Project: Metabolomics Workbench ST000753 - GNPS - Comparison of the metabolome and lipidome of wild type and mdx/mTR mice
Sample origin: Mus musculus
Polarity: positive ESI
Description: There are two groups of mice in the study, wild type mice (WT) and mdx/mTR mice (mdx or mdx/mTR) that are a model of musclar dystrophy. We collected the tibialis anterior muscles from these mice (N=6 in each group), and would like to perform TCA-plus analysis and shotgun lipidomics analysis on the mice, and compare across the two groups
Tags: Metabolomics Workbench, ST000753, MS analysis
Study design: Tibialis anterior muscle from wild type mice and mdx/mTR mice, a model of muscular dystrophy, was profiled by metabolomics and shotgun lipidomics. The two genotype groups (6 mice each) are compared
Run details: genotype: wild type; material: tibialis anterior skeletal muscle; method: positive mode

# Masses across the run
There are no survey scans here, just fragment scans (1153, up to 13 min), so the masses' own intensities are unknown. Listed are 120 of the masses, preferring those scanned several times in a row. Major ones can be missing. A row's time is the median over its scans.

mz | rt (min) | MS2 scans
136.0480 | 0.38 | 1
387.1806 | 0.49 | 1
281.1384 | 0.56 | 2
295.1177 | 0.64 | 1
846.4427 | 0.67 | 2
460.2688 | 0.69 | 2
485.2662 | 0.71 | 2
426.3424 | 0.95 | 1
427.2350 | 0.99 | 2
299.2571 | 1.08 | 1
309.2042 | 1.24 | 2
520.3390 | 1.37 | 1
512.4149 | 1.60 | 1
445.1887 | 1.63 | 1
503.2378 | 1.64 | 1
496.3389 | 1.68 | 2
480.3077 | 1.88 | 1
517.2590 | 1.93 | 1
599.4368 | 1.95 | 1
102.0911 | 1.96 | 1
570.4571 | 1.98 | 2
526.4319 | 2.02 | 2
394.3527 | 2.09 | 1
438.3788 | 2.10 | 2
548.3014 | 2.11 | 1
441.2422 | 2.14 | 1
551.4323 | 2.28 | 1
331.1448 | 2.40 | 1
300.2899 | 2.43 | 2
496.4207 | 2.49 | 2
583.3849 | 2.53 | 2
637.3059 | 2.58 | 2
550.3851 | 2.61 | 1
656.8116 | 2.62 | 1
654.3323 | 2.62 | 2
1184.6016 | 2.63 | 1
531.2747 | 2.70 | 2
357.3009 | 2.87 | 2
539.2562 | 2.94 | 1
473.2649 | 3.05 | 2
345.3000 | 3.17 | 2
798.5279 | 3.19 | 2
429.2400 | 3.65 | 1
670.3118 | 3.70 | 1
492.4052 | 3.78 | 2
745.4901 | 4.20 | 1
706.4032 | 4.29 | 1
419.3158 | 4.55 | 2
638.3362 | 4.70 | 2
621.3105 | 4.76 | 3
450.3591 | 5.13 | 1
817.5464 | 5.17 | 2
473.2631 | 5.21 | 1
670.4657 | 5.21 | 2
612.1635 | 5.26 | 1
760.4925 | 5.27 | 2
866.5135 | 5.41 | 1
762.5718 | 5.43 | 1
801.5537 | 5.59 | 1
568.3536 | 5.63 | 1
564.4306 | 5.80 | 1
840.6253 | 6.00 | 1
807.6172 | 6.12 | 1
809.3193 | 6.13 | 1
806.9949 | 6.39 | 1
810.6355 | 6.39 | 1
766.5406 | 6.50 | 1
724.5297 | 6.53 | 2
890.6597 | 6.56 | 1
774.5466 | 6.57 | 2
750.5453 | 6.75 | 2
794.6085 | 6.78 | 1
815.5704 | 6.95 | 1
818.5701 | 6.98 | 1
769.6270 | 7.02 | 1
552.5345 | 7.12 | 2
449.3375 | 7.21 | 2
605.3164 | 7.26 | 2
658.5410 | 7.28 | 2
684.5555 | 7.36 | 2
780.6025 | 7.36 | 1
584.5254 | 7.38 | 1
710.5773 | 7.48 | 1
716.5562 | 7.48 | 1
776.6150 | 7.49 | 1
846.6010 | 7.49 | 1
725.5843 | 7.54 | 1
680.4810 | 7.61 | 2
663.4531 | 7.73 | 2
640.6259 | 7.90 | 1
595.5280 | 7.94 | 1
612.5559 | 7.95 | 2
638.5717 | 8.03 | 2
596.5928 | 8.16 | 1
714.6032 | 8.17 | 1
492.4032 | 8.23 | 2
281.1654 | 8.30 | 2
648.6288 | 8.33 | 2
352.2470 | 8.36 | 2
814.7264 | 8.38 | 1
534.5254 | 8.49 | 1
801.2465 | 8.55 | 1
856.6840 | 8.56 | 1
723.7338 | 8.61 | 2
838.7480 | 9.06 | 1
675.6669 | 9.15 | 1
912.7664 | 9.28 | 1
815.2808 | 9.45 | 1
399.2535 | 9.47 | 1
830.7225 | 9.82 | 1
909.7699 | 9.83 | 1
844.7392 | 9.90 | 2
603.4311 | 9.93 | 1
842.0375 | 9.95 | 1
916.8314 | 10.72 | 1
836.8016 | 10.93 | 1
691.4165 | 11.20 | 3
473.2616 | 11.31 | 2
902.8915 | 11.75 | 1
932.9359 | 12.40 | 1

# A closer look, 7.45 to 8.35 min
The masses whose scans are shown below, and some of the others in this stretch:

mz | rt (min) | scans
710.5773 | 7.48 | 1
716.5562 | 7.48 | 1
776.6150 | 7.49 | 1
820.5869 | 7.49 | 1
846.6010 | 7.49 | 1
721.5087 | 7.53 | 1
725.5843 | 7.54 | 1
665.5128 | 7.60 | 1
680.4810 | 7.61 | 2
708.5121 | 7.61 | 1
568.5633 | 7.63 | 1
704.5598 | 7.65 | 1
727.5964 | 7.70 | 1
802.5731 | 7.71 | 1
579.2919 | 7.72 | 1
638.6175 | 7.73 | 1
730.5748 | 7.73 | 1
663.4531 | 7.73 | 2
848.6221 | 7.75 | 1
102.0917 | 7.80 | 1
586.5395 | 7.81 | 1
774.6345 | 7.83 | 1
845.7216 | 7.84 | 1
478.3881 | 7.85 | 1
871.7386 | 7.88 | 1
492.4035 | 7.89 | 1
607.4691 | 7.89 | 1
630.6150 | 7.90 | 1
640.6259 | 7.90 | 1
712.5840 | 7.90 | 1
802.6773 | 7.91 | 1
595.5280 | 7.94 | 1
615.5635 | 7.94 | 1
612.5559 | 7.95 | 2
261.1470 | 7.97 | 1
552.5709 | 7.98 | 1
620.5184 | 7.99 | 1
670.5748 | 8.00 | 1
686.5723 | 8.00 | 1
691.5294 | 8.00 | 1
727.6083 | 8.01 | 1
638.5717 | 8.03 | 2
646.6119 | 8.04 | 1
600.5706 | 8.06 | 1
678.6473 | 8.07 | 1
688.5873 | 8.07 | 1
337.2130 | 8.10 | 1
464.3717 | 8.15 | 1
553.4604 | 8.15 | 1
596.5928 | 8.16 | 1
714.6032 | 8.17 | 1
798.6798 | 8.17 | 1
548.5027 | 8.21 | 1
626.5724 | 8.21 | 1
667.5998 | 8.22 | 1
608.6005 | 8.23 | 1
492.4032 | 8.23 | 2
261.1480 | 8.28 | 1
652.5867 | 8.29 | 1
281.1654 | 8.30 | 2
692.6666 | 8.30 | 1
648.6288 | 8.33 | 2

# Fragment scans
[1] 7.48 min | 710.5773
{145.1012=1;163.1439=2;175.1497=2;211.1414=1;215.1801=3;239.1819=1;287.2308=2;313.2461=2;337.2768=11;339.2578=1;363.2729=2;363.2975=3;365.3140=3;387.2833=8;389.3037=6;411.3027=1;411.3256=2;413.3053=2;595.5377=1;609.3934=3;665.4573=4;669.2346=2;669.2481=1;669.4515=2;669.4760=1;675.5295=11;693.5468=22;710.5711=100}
Neutral losses: NH3 to 693.5468. Low-mass fragments fit 163.1439 C7H19N2O2+, 145.1012 C11H13+.

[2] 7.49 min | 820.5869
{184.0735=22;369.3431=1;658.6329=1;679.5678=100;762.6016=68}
Best ion formula, uncertain: C47H83NO8P+. Confidence 0.88. Likely class: Glycerophospholipids.
Peak assignments:
  m/z 679.5678 C45H75O4+
  m/z 184.0735 C5H15NO4P+

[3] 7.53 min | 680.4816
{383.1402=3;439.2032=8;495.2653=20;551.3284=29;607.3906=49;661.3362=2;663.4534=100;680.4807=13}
[M+NH4]+ of C42H63O4P, probably Tris(2,4-di-tert-butylphenyl)phosphate, CC(C)(C)c1ccc(OP(=O)(Oc2ccc(C(C)(C)C)cc2C(C)(C)C)Oc2ccc(C(C)(C)C)cc2C(C)(C)C)c(C(C)(C)C)c1. Confidence 0.73. Likely class: Organic phosphoric acids and derivatives.
Peak assignments:
  m/z 680.4807 C42H67NO4P+ (precursor)
  m/z 663.4534 C42H64O4P+ (NH3 lost)
  m/z 607.3906 C38H56O4P+ (C4H11N lost)
  m/z 551.3284 C34H48O4P+
  m/z 495.2653 C30H40O4P+
  m/z 439.2032 C26H32O4P+
Ranked candidates for C42H63O4P [M+NH4]+:
  Tris(2,4-di-tert-butylphenyl)phosphate, CC(C)(C)c1ccc(OP(=O)(Oc2ccc(C(C)(C)C)cc2C(C)(C)C)Oc2ccc(C(C)(C)C)cc2C(C)(C)C)c(C(C)(C)C)c1, p=73%
  tris(3,5-ditert-butylphenyl) phosphate, CC(C)(C)c1cc(OP(=O)(Oc2cc(C(C)(C)C)cc(C(C)(C)C)c2)Oc2cc(C(C)(C)C)cc(C(C)(C)C)c2)cc(C(C)(C)C)c1, p=4%
  something else, p=23%

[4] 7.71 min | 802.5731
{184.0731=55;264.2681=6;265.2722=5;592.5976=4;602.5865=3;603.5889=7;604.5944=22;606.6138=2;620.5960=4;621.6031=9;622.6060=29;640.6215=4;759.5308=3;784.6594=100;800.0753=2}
Ion formula C45H82NNaO7P+; adduct and structure open. Another ion of the same compound would help confirm this.

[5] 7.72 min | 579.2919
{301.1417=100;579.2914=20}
Ion formula C32H44NaO8+; adduct and structure open. This scan alone may not settle the call. Confidence 0.93.

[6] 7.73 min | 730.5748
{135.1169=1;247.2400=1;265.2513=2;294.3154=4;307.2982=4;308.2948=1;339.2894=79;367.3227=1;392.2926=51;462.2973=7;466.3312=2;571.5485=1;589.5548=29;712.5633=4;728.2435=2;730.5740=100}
Tentatively the lipid PE O-36:2 (C41H80NO7P, [M+H]+). Confidence 0.55.
Peak assignments:
  m/z 730.5740 C41H81NO7P+ (precursor)
  m/z 712.5633 C41H79NO6P+ (H2O lost)
  m/z 589.5548 C39H73O3+
  m/z 462.2973 C23H45NO6P+
  m/z 339.2894 C21H39O3+
  m/z 307.2982 C21H39O+
  m/z 294.3154 C20H40N+

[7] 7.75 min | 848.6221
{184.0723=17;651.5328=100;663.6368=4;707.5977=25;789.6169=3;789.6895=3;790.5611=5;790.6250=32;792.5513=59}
Best ion formula, uncertain: C49H87NO8P+. Confidence 0.61.
Peak assignments:
  m/z 792.5513 C45H79NO8P+ (C4H8 lost)
  m/z 790.6250 C48H87O6P+•
  m/z 707.5977 C47H79O4+
  m/z 184.0723 C5H15NO4P+

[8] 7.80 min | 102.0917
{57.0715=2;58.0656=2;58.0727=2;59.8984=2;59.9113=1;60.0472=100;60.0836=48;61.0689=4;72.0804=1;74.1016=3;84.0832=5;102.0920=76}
Best ion formula, uncertain: C5H12NO+.

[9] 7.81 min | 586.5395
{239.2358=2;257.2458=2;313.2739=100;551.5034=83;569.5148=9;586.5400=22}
The fragments point to diacylglycerol: DG 16:0_16:0, C35H68O5, [M+NH4]+.
Peak assignments:
  m/z 586.5400 C35H72NO5+ (precursor)
  m/z 569.5148 C35H69O5+ (NH3 lost)
  m/z 551.5034 C35H67O4+ (H2O + NH3 lost)
  m/z 313.2739 C19H37O3+

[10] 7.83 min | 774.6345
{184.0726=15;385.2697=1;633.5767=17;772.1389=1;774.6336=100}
Probably PC O-36:1, C44H88NO7P, as [M+H]+. Confidence 0.80.
Peak assignments:
  m/z 774.6336 C44H89NO7P+ (precursor)
  m/z 385.2697 C18H42O6P+
  m/z 184.0726 C5H15NO4P+

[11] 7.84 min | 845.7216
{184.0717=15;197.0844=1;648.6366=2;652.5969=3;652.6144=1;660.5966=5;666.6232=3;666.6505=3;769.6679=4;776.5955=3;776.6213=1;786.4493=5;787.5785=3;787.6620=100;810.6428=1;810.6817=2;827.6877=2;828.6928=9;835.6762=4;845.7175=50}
Probably HexCer 42:1;O3, C48H93NO9, as [M+NH4]+. Confidence 0.85.
Peak assignments:
  m/z 845.7175 C48H97N2O9+ (precursor)
  m/z 828.6928 C48H94NO9+ (NH3 lost)
  m/z 787.6620 C46H91O9+ (C2H6N2 lost)
  m/z 769.6679 C45H89N2O7+ (C3H8O2 lost)

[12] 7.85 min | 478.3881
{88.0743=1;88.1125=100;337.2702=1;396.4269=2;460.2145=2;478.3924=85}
Low-mass fragments fit 88.1125 C5H14N+. Candidate ion formulas, none certain: C29H52NO4+, score 0.59. If right, neutral C29H51NO4, [M+H]+.

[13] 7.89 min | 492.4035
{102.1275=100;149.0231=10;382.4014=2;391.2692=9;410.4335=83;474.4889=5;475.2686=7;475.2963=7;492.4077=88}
Best ion formula, uncertain: C30H54NO4+. This scan alone may not settle the call. Confidence 0.79.
Peak assignments:
  m/z 492.4077 C30H54NO4+ (precursor)
  m/z 149.0231 C8H5O3+

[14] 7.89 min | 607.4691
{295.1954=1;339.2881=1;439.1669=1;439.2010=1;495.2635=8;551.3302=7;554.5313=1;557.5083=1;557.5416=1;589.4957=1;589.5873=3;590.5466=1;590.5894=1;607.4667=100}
Elutes with scan 9, and together they fit one molecule, C35H68O5, as [M+NH4]+ there and [M+K]+ here. So this ion is probably C35H68KO5+.

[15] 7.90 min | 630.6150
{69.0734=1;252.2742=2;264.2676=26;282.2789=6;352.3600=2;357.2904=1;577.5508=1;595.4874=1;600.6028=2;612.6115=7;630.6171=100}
Best ion formula, uncertain: C42H80NO2+. This scan alone may not settle the call. Confidence 0.85.
Peak assignments:
  m/z 630.6171 C42H80NO2+ (precursor)
  m/z 282.2789 C18H36NO+
  m/z 264.2676 C18H34N+

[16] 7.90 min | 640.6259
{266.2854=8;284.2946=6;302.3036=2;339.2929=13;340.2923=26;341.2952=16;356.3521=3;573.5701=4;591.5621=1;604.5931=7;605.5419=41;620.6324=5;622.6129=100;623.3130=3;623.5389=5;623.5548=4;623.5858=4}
Tentatively the lipid Cer 40:0;O3 (C40H81NO4, [M+H]+). Confidence 0.64.
Peak assignments:
  m/z 622.6129 C40H80NO3+ (H2O lost)
  m/z 284.2946 C18H38NO+
  m/z 266.2854 C18H36N+

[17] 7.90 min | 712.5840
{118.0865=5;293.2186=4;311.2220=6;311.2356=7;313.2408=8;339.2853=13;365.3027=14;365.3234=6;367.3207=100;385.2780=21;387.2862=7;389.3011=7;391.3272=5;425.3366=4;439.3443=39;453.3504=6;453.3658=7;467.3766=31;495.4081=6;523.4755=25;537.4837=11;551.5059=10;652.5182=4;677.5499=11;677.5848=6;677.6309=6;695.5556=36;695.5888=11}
Best ion formula, uncertain: C45H78NO5+. This scan alone may not settle the call. Confidence 0.76.
Peak assignments:
  m/z 695.5888 C45H77NO4+•
  m/z 677.5499 C45H73O4+ (H2O + NH3 lost)
  m/z 523.4755 C36H61NO+•
  m/z 467.3766 C31H49NO2+•
  m/z 385.2780 C28H35N+•
  m/z 367.3207 C23H43O3+
  m/z 365.3027 C23H41O3+
  m/z 311.2356 C22H31O+
  m/z 311.2220 C18H31O4+

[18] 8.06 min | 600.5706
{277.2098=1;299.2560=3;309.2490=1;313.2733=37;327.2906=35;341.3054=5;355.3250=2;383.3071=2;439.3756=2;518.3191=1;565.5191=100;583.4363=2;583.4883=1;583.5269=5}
Best ion formula, uncertain: C38H75NNaO2+. Another ion of the same compound would help confirm this.

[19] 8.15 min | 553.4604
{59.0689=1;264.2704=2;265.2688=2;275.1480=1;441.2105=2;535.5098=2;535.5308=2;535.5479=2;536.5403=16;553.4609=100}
Ion formula C35H62NaO3+; adduct and structure open. Another ion of the same compound would help confirm this.

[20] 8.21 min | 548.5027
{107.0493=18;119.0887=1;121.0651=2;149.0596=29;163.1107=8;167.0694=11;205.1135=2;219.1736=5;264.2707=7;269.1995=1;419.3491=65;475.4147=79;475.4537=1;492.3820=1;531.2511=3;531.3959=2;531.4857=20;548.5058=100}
Likely Irganox 1076, CCCCCCCCCCCCCCCCCCOC(=O)CCc1cc(C(C)(C)C)c(O)c(C(C)(C)C)c1 or a close isomer (C35H62O3, [M+NH4]+). Confidence 0.76.
Peak assignments:
  m/z 548.5058 C35H66NO3+ (precursor)
  m/z 475.4147 C31H55O3+ (C4H11N lost)
  m/z 419.3491 C27H47O3+
  m/z 219.1736 C15H23O+
  m/z 167.0694 C9H11O3+
  m/z 163.1107 C11H15O+
  m/z 149.0596 C9H9O2+
  m/z 107.0493 C7H7O+

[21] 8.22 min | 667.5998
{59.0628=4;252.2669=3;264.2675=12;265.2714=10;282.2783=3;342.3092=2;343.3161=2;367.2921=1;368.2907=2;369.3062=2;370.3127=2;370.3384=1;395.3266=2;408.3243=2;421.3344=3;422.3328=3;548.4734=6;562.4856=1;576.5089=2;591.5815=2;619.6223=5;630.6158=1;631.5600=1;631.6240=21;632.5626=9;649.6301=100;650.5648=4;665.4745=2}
Ion formula C40H79N2O5+; adduct and structure open. Another ion of the same compound would help confirm this.

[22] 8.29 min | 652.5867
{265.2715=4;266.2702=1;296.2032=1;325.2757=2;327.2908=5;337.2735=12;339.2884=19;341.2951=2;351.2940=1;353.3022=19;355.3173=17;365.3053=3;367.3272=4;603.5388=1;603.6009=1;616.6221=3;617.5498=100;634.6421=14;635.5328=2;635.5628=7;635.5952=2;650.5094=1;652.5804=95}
Neutral losses: H2O + NH3 to 617.5498. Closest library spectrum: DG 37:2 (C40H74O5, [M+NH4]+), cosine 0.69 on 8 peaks; too weak to name it.

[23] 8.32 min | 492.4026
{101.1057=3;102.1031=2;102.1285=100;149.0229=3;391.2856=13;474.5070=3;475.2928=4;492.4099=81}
Low-mass fragments fit 102.1285 C6H16N+. Candidate ion formulas, none certain: C30H54NO4+, score 0.29.

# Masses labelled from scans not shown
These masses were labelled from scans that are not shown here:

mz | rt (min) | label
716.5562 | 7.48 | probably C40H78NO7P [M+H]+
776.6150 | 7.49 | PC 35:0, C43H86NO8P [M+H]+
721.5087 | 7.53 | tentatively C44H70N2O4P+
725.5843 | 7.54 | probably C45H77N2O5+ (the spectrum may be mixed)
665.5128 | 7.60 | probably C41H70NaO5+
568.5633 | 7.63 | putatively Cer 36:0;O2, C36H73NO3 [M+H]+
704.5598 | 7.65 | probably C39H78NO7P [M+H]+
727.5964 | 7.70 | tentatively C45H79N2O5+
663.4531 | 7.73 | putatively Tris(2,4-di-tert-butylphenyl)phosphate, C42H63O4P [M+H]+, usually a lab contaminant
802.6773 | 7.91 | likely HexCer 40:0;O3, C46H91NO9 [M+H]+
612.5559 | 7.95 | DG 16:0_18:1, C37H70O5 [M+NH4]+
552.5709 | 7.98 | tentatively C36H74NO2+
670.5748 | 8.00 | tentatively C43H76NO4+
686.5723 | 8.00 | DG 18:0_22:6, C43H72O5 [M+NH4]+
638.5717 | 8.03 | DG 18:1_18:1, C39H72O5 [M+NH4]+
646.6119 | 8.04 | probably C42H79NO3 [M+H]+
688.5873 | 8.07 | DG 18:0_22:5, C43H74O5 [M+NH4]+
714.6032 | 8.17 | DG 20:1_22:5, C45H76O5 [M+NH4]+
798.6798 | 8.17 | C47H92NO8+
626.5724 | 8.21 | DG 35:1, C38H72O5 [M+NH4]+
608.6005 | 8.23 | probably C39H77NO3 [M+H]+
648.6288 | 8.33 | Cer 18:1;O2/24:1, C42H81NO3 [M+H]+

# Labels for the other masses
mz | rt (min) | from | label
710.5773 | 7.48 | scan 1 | not assigned
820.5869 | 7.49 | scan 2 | tentatively C47H83NO8P+
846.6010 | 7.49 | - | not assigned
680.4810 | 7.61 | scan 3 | likely Tris(2,4-di-tert-butylphenyl)phosphate, C42H63O4P [M+NH4]+, usually a lab contaminant
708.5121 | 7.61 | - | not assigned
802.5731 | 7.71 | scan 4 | probably C45H82NNaO7P+
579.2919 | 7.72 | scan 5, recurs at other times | probably C32H44NaO8+ (perhaps background, or a peak's tail)
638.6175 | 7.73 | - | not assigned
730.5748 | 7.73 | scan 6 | tentatively PE O-36:2, C41H80NO7P [M+H]+
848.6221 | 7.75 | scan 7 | tentatively C49H87NO8P+
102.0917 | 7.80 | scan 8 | tentatively C5H12NO+
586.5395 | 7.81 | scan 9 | DG 16:0_16:0, C35H68O5 [M+NH4]+
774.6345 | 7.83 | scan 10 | likely PC O-36:1, C44H88NO7P [M+H]+
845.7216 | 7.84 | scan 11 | likely HexCer 42:1;O3, C48H93NO9 [M+NH4]+
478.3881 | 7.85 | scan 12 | not assigned
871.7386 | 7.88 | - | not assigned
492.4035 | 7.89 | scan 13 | tentatively C30H54NO4+
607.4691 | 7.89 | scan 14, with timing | probably [M+K]+ of the molecule that gives 586.5395 (DG 16:0_16:0)
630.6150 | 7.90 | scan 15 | tentatively C42H80NO2+
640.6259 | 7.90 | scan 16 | tentatively Cer 40:0;O3, C40H81NO4 [M+H]+
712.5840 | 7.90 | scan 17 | tentatively C45H78NO5+
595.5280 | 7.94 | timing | probably [M+H]+ of the molecule that gives 612.5559 (DG 16:0_18:1)
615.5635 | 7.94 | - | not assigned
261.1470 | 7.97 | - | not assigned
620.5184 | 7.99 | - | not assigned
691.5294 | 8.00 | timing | probably [M+Na]+ of the molecule that gives 686.5723 (DG 18:0_22:6)
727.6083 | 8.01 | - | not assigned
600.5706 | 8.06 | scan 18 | tentatively C38H75NNaO2+
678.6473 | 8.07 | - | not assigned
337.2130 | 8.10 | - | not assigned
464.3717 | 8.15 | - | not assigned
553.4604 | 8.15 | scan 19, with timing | probably [M+Na]+ of the molecule that gives 548.5027 (likely Irganox 1076 or an isomer), usually a lab contaminant
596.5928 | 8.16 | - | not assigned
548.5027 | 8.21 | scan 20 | likely Irganox 1076 or an isomer, C35H62O3 [M+NH4]+, usually a lab contaminant
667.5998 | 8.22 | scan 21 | probably C40H79N2O5+
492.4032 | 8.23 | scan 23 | not assigned
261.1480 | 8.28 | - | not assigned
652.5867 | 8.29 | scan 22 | not assigned
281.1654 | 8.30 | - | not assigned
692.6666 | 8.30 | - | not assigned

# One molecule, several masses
- At 7.81 min, 2 masses probably come from one molecule, DG 16:0_16:0 (C35H68O5): 586.5395 [M+NH4]+ and 607.4691 [M+K]+.
- At 7.95 min, 2 masses probably come from one molecule, DG 16:0_18:1 (C37H70O5): 612.5559 [M+NH4]+ and 595.5280 [M+H]+.
- At 8.00 min, 2 masses probably come from one molecule, DG 18:0_22:6 (C43H72O5): 686.5723 [M+NH4]+ and 691.5294 [M+Na]+.
- At 8.21 min, 2 masses probably come from one molecule, likely Irganox 1076 or an isomer (C35H62O3), usually a lab contaminant: 548.5027 [M+NH4]+ and 553.4604 [M+Na]+.